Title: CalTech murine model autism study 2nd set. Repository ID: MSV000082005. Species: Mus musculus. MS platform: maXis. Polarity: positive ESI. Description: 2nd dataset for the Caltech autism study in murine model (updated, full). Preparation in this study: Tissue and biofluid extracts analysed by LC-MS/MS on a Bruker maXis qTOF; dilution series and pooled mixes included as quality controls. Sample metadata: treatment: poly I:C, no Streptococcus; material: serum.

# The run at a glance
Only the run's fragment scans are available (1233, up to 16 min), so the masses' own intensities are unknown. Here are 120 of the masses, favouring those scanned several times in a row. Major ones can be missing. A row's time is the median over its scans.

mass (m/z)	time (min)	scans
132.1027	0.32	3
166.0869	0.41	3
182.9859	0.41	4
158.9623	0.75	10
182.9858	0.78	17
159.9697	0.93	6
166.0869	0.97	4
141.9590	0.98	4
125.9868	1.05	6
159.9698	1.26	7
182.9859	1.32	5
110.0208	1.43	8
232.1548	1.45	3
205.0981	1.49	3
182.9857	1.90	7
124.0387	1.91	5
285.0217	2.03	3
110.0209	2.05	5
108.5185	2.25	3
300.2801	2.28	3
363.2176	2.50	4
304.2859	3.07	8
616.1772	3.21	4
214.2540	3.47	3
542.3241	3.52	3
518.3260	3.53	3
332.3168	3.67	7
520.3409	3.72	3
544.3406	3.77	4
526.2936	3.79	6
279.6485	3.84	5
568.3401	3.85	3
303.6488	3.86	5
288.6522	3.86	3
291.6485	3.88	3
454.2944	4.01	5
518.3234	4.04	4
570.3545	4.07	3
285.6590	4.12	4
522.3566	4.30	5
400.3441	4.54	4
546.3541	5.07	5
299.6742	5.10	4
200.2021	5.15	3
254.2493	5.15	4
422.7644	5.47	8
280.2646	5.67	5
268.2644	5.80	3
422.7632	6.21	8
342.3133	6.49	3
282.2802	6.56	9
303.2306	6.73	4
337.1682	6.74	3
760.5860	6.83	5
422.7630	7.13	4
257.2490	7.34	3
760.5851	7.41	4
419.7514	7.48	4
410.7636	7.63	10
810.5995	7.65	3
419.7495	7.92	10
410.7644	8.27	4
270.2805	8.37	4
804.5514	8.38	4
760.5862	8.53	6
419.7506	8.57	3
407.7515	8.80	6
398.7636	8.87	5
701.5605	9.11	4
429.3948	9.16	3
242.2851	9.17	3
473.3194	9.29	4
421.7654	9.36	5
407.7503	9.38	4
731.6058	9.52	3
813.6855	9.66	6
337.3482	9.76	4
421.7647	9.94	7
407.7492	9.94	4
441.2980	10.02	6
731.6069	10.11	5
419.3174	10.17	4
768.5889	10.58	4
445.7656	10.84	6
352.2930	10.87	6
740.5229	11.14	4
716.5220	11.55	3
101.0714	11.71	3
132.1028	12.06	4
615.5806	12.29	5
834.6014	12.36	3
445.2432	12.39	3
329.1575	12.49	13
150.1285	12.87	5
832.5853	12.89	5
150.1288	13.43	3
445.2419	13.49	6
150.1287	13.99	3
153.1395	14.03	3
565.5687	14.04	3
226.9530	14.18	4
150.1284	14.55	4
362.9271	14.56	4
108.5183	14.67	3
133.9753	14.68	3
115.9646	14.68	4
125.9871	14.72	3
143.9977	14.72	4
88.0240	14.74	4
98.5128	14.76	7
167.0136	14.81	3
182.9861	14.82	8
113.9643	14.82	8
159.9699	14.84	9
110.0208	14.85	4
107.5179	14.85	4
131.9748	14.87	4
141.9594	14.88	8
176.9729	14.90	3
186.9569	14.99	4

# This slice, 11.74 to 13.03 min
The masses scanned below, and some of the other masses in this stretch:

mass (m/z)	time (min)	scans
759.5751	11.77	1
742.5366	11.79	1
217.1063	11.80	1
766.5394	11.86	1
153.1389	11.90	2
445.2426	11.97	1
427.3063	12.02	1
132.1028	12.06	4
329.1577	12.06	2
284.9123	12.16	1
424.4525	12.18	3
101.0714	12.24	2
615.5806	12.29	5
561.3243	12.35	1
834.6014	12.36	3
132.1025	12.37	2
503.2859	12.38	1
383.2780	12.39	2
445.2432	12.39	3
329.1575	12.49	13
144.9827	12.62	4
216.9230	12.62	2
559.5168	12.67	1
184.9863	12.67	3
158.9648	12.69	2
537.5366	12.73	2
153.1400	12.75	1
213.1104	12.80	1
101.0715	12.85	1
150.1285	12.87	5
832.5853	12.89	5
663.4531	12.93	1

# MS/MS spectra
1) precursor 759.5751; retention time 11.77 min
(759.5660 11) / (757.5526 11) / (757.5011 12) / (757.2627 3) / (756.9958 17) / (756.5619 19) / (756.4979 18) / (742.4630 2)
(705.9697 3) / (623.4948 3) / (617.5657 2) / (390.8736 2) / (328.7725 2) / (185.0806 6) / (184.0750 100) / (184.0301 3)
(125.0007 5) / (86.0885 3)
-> Likely the lipid PC 34:2 (C42H80NO8P, [M+H]+). The selected precursor is its M+1 isotope peak.

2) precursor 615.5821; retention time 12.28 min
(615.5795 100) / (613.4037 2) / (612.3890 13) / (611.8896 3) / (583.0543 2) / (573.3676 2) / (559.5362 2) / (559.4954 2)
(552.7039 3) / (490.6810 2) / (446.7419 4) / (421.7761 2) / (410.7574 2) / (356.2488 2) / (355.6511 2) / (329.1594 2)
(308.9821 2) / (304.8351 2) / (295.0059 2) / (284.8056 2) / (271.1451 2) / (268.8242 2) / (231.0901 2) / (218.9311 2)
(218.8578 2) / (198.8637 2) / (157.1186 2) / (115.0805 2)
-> Composition C38H76N2NaO2+; not identified further. This ion alone may not settle the call.

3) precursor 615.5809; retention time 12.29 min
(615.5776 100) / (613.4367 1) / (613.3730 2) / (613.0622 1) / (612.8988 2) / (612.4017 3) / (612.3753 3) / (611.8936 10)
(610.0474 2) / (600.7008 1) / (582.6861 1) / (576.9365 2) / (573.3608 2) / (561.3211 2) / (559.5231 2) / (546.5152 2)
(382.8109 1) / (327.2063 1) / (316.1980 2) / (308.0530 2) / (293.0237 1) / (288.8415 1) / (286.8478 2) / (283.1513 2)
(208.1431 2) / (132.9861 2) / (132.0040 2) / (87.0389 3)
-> Composition C38H76N2NaO2+; not identified further. This ion alone may not settle the call.

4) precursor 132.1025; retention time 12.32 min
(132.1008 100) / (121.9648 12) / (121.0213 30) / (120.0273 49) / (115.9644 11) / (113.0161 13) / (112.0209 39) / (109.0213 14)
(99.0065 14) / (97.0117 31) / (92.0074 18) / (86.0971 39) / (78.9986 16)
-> C6H14NO2+; most likely C6H13NO2 as [M+H]+. No structure assigned. Much of the strong signal is not assigned to this ion.

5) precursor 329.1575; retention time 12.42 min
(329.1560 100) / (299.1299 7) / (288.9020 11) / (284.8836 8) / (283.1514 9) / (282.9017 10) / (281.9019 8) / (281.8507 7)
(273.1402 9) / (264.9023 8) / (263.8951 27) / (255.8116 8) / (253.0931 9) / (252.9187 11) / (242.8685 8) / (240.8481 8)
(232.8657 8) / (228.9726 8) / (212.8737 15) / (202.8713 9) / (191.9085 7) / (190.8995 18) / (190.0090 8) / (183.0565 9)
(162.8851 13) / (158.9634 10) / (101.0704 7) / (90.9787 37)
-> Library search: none. No formula scored well. Precursor loses CH2O2 to 283.1514.

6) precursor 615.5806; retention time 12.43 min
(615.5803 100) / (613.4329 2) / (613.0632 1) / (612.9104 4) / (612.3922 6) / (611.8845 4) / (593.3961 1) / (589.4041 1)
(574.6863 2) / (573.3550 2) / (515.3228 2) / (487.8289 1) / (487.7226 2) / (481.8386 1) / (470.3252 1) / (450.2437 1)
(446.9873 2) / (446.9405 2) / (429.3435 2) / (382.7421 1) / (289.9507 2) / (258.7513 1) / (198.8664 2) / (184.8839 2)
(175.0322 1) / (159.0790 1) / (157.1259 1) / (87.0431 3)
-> Ion formula probably C38H76N2NaO2+. This ion alone may not settle the call.

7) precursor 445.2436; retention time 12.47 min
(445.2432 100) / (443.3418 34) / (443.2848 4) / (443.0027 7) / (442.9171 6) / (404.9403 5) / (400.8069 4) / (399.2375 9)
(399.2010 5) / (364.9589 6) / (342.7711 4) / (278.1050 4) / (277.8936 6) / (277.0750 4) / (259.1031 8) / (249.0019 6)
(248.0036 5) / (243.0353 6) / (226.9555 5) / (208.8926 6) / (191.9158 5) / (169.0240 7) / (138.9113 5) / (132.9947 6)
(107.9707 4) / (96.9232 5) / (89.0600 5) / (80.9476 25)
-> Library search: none. No formula scored well. Precursor loses CH2O2 to 399.2375, C2H6O to 399.2010.

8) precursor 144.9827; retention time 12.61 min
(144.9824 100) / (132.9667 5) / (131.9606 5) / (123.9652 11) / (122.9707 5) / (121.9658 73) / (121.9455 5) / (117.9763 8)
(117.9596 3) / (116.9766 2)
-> Reads as inorganic or metal-containing ion.

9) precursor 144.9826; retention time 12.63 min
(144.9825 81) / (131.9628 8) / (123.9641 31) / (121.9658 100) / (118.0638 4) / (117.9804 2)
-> Reads as inorganic or metal-containing ion.

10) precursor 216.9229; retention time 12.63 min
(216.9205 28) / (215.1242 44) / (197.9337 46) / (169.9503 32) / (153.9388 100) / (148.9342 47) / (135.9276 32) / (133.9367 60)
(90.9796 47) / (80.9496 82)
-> Reads as inorganic or metal-containing ion. This scan alone may not settle the call.

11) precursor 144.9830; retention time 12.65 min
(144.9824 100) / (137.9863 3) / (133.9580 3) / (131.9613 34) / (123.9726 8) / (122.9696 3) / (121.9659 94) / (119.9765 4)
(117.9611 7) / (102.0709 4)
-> Reads as inorganic or metal-containing ion.

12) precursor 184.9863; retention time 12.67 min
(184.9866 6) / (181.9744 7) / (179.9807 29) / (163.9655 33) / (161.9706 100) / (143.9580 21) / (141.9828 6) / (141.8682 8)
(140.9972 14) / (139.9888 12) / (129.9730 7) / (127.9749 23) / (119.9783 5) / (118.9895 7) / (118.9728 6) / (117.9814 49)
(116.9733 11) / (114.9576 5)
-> Reads as inorganic or metal-containing ion.

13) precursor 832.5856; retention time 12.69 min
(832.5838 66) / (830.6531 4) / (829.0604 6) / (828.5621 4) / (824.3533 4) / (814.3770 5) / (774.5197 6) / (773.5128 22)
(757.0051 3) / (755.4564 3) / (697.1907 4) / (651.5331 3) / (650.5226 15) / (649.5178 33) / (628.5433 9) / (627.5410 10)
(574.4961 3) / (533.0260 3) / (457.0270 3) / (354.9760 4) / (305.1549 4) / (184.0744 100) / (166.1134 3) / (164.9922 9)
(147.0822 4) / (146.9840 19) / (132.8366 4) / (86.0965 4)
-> Ion formula probably C46H84NNaO8P+.
Assigned peaks: 86.0965 C5H12N+ | 146.9840 C4H4O4P+ | 164.9922 C2H7NaO5P+ | 773.5128 C43H75NaO8P+ loss of C3H9N | 832.5838 precursor

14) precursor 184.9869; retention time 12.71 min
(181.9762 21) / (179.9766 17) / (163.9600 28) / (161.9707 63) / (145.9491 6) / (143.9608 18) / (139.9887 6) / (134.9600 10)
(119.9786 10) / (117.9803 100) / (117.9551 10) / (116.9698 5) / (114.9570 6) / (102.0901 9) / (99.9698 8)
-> Reads as inorganic or metal-containing ion.

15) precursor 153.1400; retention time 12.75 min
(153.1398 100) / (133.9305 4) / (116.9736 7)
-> Ion formula probably C9H17N2+. This scan alone may not settle the call.

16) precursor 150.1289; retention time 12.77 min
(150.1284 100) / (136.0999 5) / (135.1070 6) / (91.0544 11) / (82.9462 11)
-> Ion formula probably C10H16N+. This scan alone may not settle the call.

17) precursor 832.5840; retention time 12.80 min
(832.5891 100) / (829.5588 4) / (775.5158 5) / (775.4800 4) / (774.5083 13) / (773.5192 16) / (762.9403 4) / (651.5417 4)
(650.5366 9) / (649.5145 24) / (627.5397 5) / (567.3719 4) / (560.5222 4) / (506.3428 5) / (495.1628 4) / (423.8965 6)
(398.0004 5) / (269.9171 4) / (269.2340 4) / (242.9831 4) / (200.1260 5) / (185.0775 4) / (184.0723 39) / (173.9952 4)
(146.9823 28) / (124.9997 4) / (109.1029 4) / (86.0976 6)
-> Likely the lipid PC 40:7 (C48H82NO8P, [M+H]+).
Assigned peaks: 86.0976 C5H12N+ | 124.9997 C2H6O4P+ | 173.9952 C5H5NO4P+ | 184.0723 C5H15NO4P+ | 506.3428 C29H49NO4P+ | 774.5083 C44H73NO8P+ loss of C4H10 | 775.5158 C44H74NO8P+• | 832.5891 precursor

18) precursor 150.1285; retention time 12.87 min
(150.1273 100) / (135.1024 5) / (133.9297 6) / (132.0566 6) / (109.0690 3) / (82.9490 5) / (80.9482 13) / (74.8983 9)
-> Ion formula probably C10H16N+. This scan alone may not settle the call.

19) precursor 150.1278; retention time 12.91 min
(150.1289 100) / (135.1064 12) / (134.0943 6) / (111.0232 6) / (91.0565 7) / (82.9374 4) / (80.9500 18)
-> Ion formula probably C10H16N+.

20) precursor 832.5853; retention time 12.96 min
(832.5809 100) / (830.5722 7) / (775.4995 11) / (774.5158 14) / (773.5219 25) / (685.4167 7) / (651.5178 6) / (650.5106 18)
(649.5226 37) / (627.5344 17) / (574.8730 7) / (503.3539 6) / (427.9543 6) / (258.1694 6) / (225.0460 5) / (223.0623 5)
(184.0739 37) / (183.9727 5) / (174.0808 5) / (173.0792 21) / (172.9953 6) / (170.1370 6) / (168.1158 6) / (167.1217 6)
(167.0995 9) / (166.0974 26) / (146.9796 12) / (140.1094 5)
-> Ion formula probably C46H84NNaO8P+.
Assigned peaks: 173.0792 C6H14NaO4+ | 774.5158 C43H76NaO8P+• | 832.5809 precursor

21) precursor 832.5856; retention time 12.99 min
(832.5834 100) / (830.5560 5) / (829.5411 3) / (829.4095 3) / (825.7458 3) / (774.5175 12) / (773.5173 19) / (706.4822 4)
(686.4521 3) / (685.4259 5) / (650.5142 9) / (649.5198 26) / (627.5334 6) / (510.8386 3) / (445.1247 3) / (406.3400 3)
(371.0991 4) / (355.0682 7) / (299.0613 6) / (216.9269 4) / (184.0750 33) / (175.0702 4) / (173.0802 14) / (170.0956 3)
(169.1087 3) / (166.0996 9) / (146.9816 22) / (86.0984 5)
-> Likely the lipid PC 40:7 (C48H82NO8P, [M+H]+).
Assigned peaks: 173.0802 C8H13O4+ | 627.5334 C41H71O4+ | 686.4521 C40H65NO6P+ | 706.4822 C40H69NO7P+ | 773.5173 C45H74O8P+ loss of C3H9N | 774.5175 C45H75O8P+• | 832.5834 precursor

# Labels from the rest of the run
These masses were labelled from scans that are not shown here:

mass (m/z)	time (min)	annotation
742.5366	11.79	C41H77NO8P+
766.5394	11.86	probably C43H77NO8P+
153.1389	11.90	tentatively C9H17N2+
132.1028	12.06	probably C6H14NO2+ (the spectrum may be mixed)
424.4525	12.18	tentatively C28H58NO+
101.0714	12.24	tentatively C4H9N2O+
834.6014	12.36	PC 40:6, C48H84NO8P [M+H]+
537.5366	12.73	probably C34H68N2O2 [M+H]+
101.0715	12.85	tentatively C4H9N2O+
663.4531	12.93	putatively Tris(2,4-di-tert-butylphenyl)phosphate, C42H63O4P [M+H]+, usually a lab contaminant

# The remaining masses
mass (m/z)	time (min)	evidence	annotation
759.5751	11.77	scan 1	perhaps an isotope peak of C42H81NO8P+
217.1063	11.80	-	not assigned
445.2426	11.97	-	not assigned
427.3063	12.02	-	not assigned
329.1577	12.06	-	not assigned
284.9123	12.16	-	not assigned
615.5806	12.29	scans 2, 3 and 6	probably C38H76N2NaO2+
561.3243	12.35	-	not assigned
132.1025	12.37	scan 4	probably C6H13NO2 [M+H]+ (the spectrum may be mixed)
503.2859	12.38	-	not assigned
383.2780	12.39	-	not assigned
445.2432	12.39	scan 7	not assigned
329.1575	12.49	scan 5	not assigned
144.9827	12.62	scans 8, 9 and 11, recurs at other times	probably an inorganic or metal-containing ion (perhaps background, or a peak's tail)
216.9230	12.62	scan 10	probably an inorganic or metal-containing ion
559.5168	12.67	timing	probably [M+Na]+ of the molecule that gives 537.5366 (C34H68N2O2)
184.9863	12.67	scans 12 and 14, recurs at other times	probably an inorganic or metal-containing ion (perhaps background, or a peak's tail)
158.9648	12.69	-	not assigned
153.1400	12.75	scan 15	tentatively C9H17N2+
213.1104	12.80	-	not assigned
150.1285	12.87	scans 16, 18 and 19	tentatively C10H16N+
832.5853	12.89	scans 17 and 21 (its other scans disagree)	likely PC 40:7, C48H82NO8P [M+H]+

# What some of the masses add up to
- At 12.73 min, 2 masses probably come from one molecule, C34H68N2O2: 537.5366 [M+H]+ and 559.5168 [M+Na]+.